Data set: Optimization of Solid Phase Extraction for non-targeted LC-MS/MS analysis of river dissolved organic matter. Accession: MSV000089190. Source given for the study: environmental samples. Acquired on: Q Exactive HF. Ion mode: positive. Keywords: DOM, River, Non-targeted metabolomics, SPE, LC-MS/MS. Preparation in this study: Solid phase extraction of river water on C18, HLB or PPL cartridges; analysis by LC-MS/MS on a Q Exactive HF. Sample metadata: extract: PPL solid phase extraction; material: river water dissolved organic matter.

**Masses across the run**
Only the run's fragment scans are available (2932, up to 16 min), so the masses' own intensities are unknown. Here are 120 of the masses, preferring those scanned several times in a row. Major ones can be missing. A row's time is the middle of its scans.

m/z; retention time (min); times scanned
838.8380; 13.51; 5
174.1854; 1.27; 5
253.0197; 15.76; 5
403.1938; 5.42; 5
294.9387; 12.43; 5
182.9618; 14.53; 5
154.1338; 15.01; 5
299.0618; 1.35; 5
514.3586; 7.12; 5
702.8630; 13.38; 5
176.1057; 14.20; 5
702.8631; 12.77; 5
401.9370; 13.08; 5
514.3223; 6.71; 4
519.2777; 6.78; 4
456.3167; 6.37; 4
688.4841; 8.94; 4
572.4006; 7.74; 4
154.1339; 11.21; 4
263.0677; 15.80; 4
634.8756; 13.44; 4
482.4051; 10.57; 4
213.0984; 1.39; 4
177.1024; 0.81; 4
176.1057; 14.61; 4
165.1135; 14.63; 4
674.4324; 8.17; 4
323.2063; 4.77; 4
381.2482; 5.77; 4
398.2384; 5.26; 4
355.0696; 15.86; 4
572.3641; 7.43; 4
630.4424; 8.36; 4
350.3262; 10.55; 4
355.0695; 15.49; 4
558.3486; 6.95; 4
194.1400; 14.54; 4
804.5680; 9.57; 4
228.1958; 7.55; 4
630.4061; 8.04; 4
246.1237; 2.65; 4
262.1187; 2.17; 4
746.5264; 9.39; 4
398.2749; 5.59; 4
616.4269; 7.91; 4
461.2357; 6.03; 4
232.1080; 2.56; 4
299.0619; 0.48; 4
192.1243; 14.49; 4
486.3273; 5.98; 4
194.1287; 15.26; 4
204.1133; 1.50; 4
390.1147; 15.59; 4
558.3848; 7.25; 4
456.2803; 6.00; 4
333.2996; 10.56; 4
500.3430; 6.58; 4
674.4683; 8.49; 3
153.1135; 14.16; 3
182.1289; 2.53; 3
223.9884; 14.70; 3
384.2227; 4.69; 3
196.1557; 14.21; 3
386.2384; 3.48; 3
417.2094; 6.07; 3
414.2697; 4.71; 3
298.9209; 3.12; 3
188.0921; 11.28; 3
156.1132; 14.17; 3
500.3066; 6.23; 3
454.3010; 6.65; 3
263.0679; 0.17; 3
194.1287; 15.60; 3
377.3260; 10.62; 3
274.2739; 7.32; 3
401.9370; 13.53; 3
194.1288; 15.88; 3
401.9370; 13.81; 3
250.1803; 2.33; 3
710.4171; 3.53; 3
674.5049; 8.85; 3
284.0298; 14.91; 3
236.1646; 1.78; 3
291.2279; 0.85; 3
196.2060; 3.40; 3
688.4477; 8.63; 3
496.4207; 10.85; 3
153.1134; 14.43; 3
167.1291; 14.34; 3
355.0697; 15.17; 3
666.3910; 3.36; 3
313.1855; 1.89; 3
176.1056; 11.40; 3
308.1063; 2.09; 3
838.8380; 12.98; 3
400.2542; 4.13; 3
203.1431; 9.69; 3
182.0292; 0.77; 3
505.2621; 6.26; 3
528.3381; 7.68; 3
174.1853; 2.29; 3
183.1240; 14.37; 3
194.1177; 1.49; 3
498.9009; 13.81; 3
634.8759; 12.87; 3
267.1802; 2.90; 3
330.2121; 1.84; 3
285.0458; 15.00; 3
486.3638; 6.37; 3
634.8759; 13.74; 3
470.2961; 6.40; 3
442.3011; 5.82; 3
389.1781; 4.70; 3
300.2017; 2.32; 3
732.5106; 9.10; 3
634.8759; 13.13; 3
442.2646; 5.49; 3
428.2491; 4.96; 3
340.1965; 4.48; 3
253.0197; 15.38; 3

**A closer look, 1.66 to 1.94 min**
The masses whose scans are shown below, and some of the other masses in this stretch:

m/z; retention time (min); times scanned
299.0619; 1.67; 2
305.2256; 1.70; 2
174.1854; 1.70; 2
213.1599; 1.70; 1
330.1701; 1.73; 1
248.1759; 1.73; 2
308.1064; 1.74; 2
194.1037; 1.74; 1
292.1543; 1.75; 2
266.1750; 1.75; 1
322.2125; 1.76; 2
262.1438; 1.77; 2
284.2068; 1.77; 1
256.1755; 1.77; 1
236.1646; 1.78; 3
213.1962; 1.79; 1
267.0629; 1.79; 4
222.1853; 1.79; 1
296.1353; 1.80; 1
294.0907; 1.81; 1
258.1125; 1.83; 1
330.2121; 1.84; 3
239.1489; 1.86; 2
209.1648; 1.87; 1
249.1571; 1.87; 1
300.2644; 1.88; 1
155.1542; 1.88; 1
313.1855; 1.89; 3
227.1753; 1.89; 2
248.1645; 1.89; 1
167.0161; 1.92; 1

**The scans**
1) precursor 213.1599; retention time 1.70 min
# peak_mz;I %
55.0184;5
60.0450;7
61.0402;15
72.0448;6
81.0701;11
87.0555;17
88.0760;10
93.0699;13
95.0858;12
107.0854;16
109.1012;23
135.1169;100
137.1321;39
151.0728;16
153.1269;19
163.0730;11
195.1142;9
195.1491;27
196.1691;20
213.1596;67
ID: Ion C11H21N2O2+, likely [M+H]+ of C11H20N2O2; structure open.
Peak formulas, by exact mass:
- 55.0184: C3H3O+ (C8H18N2O lost)
- 60.0450: C2H6NO+ (C9H15NO lost)
- 72.0448: C3H6NO+ (C8H15NO lost)
- 81.0701: C6H9+ (C5H12N2O2 lost)
- 87.0555: C3H7N2O+ (C8H14O lost)
- 88.0760: C4H10NO+ (C7H11NO lost)
- 93.0699: C7H9+ (C4H12N2O2 lost)
- 95.0858: C7H11+ (C4H10N2O2 lost)
- 107.0854: C8H11+ (C3H10N2O2 lost)
- 109.1012: C8H13+ (C3H8N2O2 lost)
- 135.1169: C10H15+ (CH6N2O2 lost)
- 137.1321: C10H17+ (CH4N2O2 lost)
- 153.1269: C10H17O+ (CH4N2O lost)
- 195.1491: C11H19N2O+ (H2O lost)
- 213.1596: C11H21N2O2+ precursor

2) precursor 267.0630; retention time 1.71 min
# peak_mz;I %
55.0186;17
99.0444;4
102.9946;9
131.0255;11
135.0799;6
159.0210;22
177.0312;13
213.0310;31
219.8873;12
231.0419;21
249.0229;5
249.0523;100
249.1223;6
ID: Tentatively 3-[bis(2-carboxyethyl)phosphoryl]propanoic acid, O=C(O)CCP(=O)(CCC(=O)O)CCC(=O)O (C9H15O7P, [M+H]+). Likely class: Carboxylic acids and derivatives.
Peak formulas, by exact mass:
- 55.0186: C3H3O+
- 99.0444: C5H7O2+ (C4H9O5P lost)
- 135.0799: C9H11O+
- 159.0210: C6H8O3P+ (C3H8O4 lost)
- 177.0312: C6H10O4P+ (C3H6O3 lost)
- 213.0310: C9H10O4P+ (3 H2O lost)
- 231.0419: C9H12O5P+ (2 H2O lost)
- 249.0523: C9H14O6P+ (H2O lost)
Possible structures for C9H15O7P [M+H]+ (probability):
- 3-[bis(2-carboxyethyl)phosphoryl]propanoic acid, O=C(O)CCP(=O)(CCC(=O)O)CCC(=O)O: 0.54
- other: 0.46

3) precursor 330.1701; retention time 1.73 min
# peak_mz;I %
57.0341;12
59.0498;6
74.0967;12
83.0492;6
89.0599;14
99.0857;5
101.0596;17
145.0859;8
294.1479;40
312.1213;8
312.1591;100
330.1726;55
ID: Mass differences fit H2O to 312.1591. Low-mass fragments fit 145.0859 C7H13O3+, 101.0596 C5H9O2+, 89.0599 C4H9O2+, 83.0492 C5H7O+, 74.0967 C4H12N+. No formula scored well. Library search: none.

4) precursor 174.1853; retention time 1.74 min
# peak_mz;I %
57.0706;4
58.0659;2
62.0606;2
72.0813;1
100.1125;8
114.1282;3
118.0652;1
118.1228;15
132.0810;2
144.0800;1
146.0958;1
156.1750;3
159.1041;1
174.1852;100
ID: Likely 2-(dibutylamino)ethanol, CCCCN(CCO)CCCC (C10H23NO, [M+H]+). Likely class: Organonitrogen compounds.
Peak formulas, by exact mass:
- 57.0706: C4H9+ (C6H15NO lost)
- 58.0659: C3H8N+ (C7H16O lost)
- 62.0606: C2H8NO+ (C8H16 lost)
- 72.0813: C4H10N+ (C6H14O lost)
- 100.1125: C6H14N+ (C4H10O lost)
- 114.1282: C7H16N+ (C3H8O lost)
- 118.1228: C6H16NO+ (C4H8 lost)
- 156.1750: C10H22N+ (H2O lost)
- 174.1852: C10H24NO+ precursor
Possible structures for C10H23NO [M+H]+ (probability):
- 2-(dibutylamino)ethanol, CCCCN(CCO)CCCC: 0.81
- other: 0.19

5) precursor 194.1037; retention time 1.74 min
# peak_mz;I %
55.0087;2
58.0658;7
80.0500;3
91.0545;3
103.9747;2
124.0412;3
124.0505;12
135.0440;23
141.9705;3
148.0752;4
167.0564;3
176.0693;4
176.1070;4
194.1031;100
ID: Composition C8H12N5O+; not identified further. A better scan would help confirm this.

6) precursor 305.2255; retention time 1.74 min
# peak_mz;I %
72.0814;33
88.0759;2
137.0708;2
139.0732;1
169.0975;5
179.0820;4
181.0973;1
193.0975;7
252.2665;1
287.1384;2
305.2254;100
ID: Low-mass fragments fit 88.0759 C4H10NO+. No formula scored well. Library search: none.

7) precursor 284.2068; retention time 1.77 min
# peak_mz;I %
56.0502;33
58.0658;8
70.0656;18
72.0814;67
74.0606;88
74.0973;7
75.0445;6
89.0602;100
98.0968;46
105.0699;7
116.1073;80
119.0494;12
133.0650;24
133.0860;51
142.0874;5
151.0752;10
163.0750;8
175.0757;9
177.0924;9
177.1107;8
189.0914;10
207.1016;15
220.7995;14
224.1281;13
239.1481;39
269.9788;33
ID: Best ion formula, uncertain: C12H30NO6+.
Peak formulas, by exact mass:
- 56.0502: C3H6N+
- 58.0658: C3H8N+
- 70.0656: C4H8N+
- 72.0814: C4H10N+
- 74.0606: C3H8NO+
- 74.0973: C4H12N+
- 75.0445: C3H7O2+
- 89.0602: C4H9O2+
- 98.0968: C6H12N+
- 105.0699: C8H9+
- 116.1073: C6H14NO+
- 119.0494: C8H7O+
- 133.0650: C9H9O+
- 133.0860: C6H13O3+
- 142.0874: C7H12NO2+
- 151.0752: C9H11O2+
- 239.1481: C10H23O6+ (C2H7N lost)

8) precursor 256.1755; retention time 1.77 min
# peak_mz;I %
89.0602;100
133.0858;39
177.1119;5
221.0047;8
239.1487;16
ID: Likely pentaethylene glycol, OCCOCCOCCOCCOCCO (C10H22O6, [M+NH4]+). Likely class: Organooxygen compounds.
Peak formulas, by exact mass:
- 89.0602: C4H9O2+
- 133.0858: C6H13O3+
- 177.1119: C8H17O4+
- 239.1487: C10H23O6+ (NH3 lost)
Possible structures for C10H22O6 [M+NH4]+ (probability):
- pentaethylene glycol, OCCOCCOCCOCCOCCO: 0.89
- other: 0.11

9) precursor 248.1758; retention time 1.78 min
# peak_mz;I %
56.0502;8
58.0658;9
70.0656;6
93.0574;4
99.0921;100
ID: Ion C14H22N3O+, likely [M+H]+ of C14H21N3O; structure open.
Peak formulas, by exact mass:
- 56.0502: C3H6N+ (C11H16N2O lost)
- 58.0658: C3H8N+ (C11H14N2O lost)
- 70.0656: C4H8N+ (C10H14N2O lost)
- 99.0921: C5H11N2+ (C9H11NO lost)
Possible structures for C14H21N3O [M+H]+ (probability):
- N-(2,6-dimethylphenyl)-2-piperazin-1-ylacetamide, Cc1cccc(C)c1NC(=O)CN1CCNCC1: 0.49
- other: 0.51

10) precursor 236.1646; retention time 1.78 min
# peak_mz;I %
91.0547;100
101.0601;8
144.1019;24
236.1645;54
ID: Ion C14H22NO2+, likely [M]+ of C14H22NO2; structure open.
Peak formulas, by exact mass:
- 91.0547: C7H7+ (C7H15NO2 lost)
- 101.0601: C5H9O2+ (C9H13N lost)
- 144.1019: C7H14NO2+ (C7H8 lost)
- 236.1645: C14H22NO2+ precursor
Possible structures for C14H22NO2 [M]+ (probability):
- C[N+](C)(CCCCC(=O)O)Cc1ccccc1 (in silico): 0.17
- other: 0.83

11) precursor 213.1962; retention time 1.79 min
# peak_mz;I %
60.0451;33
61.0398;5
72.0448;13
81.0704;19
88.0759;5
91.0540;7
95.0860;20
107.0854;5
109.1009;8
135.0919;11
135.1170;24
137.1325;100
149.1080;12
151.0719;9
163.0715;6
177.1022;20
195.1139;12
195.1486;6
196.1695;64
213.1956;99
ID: Composition C12H25N2O+; not identified further.
Peak formulas, by exact mass:
- 60.0451: C2H6NO+ (C10H19N lost)
- 72.0448: C3H6NO+ (C9H19N lost)
- 81.0704: C6H9+ (C6H16N2O lost)
- 88.0759: C4H10NO+ (C8H15N lost)
- 91.0540: C7H7+
- 95.0860: C7H11+ (C5H14N2O lost)
- 107.0854: C8H11+
- 109.1009: C8H13+ (C4H12N2O lost)
- 135.1170: C10H15+
- 137.1325: C10H17+ (C2H8N2O lost)
- 196.1695: C12H22NO+ (NH3 lost)
- 213.1956: C12H25N2O+ precursor

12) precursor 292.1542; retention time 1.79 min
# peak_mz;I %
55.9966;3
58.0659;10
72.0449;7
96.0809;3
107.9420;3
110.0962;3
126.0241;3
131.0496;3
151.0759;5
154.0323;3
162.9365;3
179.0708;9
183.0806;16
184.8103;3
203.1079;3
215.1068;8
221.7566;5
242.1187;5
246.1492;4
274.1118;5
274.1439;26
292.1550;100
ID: Ion C16H22NO4+, likely [M+H]+ of C16H21NO4; structure open.
Peak formulas, by exact mass:
- 58.0659: C3H8N+
- 72.0449: C3H6NO+
- 96.0809: C6H10N+ (C10H12O4 lost)
- 110.0962: C7H12N+ (C9H10O4 lost)
- 131.0496: C9H7O+ (C7H15NO3 lost)
- 151.0759: C9H11O2+ (C7H11NO2 lost)
- 179.0708: C10H11O3+ (C6H11NO lost)
- 183.0806: C13H11O+
- 215.1068: C14H15O2+ (C2H7NO2 lost)
- 242.1187: C15H16NO2+
- 246.1492: C15H20NO2+ (CH2O2 lost)
- 274.1439: C16H20NO3+ (H2O lost)
- 292.1550: C16H22NO4+ precursor

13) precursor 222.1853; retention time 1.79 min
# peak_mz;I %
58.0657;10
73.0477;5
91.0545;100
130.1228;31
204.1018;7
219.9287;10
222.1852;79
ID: Ion C14H24NO+, likely [M]+ of C14H24NO; structure open. Likely class: Benzene and substituted derivatives.
Peak formulas, by exact mass:
- 58.0657: C3H8N+ (C11H16O lost)
- 91.0545: C7H7+ (C7H17NO lost)
- 130.1228: C7H16NO+ (C7H8 lost)
- 222.1852: C14H24NO+ precursor
Possible structures for C14H24NO [M]+ (probability):
- C[N+](C)(CCCCCO)Cc1ccccc1 (in silico): 0.19
- other: 0.81

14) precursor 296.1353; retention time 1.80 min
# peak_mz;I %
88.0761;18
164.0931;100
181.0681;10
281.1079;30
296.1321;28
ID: Ion C12H18N5O4+, likely [M+H]+ of C12H17N5O4; structure open.
Peak formulas, by exact mass:
- 88.0761: C4H10NO+
- 164.0931: C7H10N5+ (C5H8O4 lost)
- 296.1321: C12H18N5O4+ precursor
Possible structures for C12H17N5O4 [M+H]+ (probability):
- N6,N6-Dimethyladenosine, CN(C)c1ncnc2c1ncn2C1OC(CO)C(O)C1O: 0.20
- n6-ethyladenosine, CCNc1ncnc2c1ncn2C1OC(CO)C(O)C1O: 0.07
- other: 0.73

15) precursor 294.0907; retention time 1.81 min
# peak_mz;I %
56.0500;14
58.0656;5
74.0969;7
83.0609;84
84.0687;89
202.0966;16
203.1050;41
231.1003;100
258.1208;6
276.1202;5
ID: Ion C13H16N3O3S+, likely [M+H]+ of C13H15N3O3S; structure open.
Peak formulas, by exact mass:
- 56.0500: C3H6N+
- 58.0656: C3H8N+
- 83.0609: C4H7N2+
- 203.1050: C11H13N3O+•
- 231.1003: C12H13N3O2+•

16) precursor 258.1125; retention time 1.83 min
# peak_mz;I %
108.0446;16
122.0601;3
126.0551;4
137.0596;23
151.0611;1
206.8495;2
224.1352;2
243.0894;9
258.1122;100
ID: Ion C15H16NO3+, likely [M+H]+ of C15H15NO3; structure open.
Peak formulas, by exact mass:
- 108.0446: C6H6NO+ (C9H10O2 lost)
- 122.0601: C7H8NO+ (C8H8O2 lost)
- 126.0551: C6H8NO2+ (C9H8O lost)
- 137.0596: C8H9O2+ (C7H7NO lost)
- 243.0894: C14H13NO3+•
- 258.1122: C15H16NO3+ precursor

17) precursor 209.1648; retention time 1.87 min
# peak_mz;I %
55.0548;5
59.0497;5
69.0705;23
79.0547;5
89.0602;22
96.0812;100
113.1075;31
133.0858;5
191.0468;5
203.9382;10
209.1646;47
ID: Best ion formula, uncertain: C12H21N2O+.
Peak formulas, by exact mass:
- 55.0548: C4H7+ (C8H14N2O lost)
- 59.0497: C3H7O+ (C9H14N2 lost)
- 69.0705: C5H9+ (C7H12N2O lost)
- 79.0547: C6H7+ (C6H14N2O lost)
- 96.0812: C6H10N+ (C6H11NO lost)
- 113.1075: C6H13N2+ (C6H8O lost)
- 209.1646: C12H21N2O+ precursor

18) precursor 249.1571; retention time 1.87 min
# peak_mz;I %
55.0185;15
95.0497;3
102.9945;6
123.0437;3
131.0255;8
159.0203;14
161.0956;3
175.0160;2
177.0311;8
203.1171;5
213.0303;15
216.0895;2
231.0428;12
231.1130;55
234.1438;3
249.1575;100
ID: Composition C12H22N2NaO2+; not identified further. Another ion of the same compound would help confirm this.

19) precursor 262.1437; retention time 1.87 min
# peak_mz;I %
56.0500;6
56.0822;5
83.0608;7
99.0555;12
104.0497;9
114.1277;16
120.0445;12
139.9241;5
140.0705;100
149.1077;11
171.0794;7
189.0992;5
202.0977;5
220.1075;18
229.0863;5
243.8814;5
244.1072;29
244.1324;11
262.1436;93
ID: Best ion formula, uncertain: C15H20NO3+.
Peak formulas, by exact mass:
- 56.0500: C3H6N+
- 104.0497: C7H6N+ (C8H14O3 lost)
- 114.1277: C7H16N+ (C8H4O3 lost)
- 120.0445: C7H6NO+ (C8H14O2 lost)
- 140.0705: C7H10NO2+ (C8H10O lost)
- 244.1324: C15H18NO2+ (H2O lost)
- 262.1436: C15H20NO3+ precursor

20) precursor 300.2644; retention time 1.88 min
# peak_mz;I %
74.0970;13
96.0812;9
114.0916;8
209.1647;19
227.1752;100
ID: Best ion formula, uncertain: C16H34N3O2+.
Peak formulas, by exact mass:
- 74.0970: C4H12N+
- 96.0812: C6H10N+
- 114.0916: C6H12NO+ (C10H22N2O lost)
- 227.1752: C12H23N2O2+ (C4H11N lost)

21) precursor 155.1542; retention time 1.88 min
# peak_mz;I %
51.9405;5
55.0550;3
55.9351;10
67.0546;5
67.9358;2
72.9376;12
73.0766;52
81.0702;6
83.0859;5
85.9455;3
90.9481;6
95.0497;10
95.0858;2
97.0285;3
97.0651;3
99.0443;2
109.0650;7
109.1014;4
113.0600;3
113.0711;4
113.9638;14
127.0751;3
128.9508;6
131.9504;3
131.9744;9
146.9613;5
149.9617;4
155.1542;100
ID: Best ion formula, uncertain: C9H19N2+.

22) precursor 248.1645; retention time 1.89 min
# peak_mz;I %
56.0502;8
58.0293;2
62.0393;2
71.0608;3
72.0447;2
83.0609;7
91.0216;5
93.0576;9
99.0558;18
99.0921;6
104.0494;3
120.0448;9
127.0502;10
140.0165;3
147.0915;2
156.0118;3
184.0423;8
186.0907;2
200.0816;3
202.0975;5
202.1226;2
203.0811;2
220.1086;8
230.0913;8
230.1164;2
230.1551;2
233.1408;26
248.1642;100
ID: Best ion formula, uncertain: C15H22NO2+.

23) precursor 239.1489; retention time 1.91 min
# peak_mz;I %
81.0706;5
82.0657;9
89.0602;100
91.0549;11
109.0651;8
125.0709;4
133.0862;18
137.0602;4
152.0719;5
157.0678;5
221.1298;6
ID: Tentatively pentaethylene glycol, OCCOCCOCCOCCOCCO (C10H22O6, [M+H]+).
Peak formulas, by exact mass:
- 81.0706: C6H9+
- 89.0602: C4H9O2+ (C6H14O4 lost)
- 91.0549: C7H7+
- 109.0651: C7H9O+
- 133.0862: C6H13O3+ (C4H10O3 lost)
- 137.0602: C8H9O2+
Possible structures for C10H22O6 [M+H]+ (probability):
- pentaethylene glycol, OCCOCCOCCOCCOCCO: 0.52
- other: 0.48

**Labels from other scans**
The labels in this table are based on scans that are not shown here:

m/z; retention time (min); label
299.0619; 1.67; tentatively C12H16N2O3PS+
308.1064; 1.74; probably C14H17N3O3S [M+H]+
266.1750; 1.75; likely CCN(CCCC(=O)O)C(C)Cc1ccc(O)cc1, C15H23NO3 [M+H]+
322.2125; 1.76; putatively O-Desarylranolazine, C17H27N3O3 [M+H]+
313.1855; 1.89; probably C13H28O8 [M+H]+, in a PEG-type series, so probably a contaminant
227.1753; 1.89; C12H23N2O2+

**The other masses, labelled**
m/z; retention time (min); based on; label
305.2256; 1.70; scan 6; unassigned
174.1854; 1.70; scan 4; likely 2-(dibutylamino)ethanol, C10H23NO [M+H]+, usually a lab contaminant
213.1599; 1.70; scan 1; probably C11H20N2O2 [M+H]+
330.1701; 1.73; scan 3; unassigned
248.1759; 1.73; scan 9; probably C14H21N3O [M+H]+
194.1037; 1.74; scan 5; probably C8H12N5O+
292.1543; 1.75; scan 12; probably C16H21NO4 [M+H]+
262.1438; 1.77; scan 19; tentatively C15H20NO3+
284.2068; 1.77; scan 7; tentatively C12H30NO6+
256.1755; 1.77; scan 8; likely pentaethylene glycol, C10H22O6 [M+NH4]+, usually a lab contaminant
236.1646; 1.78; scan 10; probably C14H22NO2 [M]+
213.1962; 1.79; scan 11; C12H25N2O+
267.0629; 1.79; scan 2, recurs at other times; tentatively 3-[bis(2-carboxyethyl)phosphoryl]propanoic acid, C9H15O7P [M+H]+ (perhaps background, or a peak's tail)
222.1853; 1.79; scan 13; probably C14H24NO [M]+
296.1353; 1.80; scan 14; probably C12H17N5O4 [M+H]+
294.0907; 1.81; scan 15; probably C13H15N3O3S [M+H]+
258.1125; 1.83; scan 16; probably C15H15NO3 [M+H]+
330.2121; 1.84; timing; probably [M+NH4]+ of the molecule that gives 313.1855 (C13H28O8), in a PEG-type series, so probably a contaminant
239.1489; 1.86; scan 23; tentatively pentaethylene glycol, C10H22O6 [M+H]+, usually a lab contaminant
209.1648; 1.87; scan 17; tentatively C12H21N2O+
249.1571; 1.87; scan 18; probably C12H22N2NaO2+
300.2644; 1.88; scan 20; tentatively C16H34N3O2+
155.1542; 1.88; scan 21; tentatively C9H19N2+
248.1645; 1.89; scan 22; tentatively C15H22NO2+
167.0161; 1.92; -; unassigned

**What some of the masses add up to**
- At 1.89 min, 2 masses probably come from one molecule, C13H28O8, in a PEG-type series, so probably a contaminant: 313.1855 [M+H]+ and 330.2121 [M+NH4]+.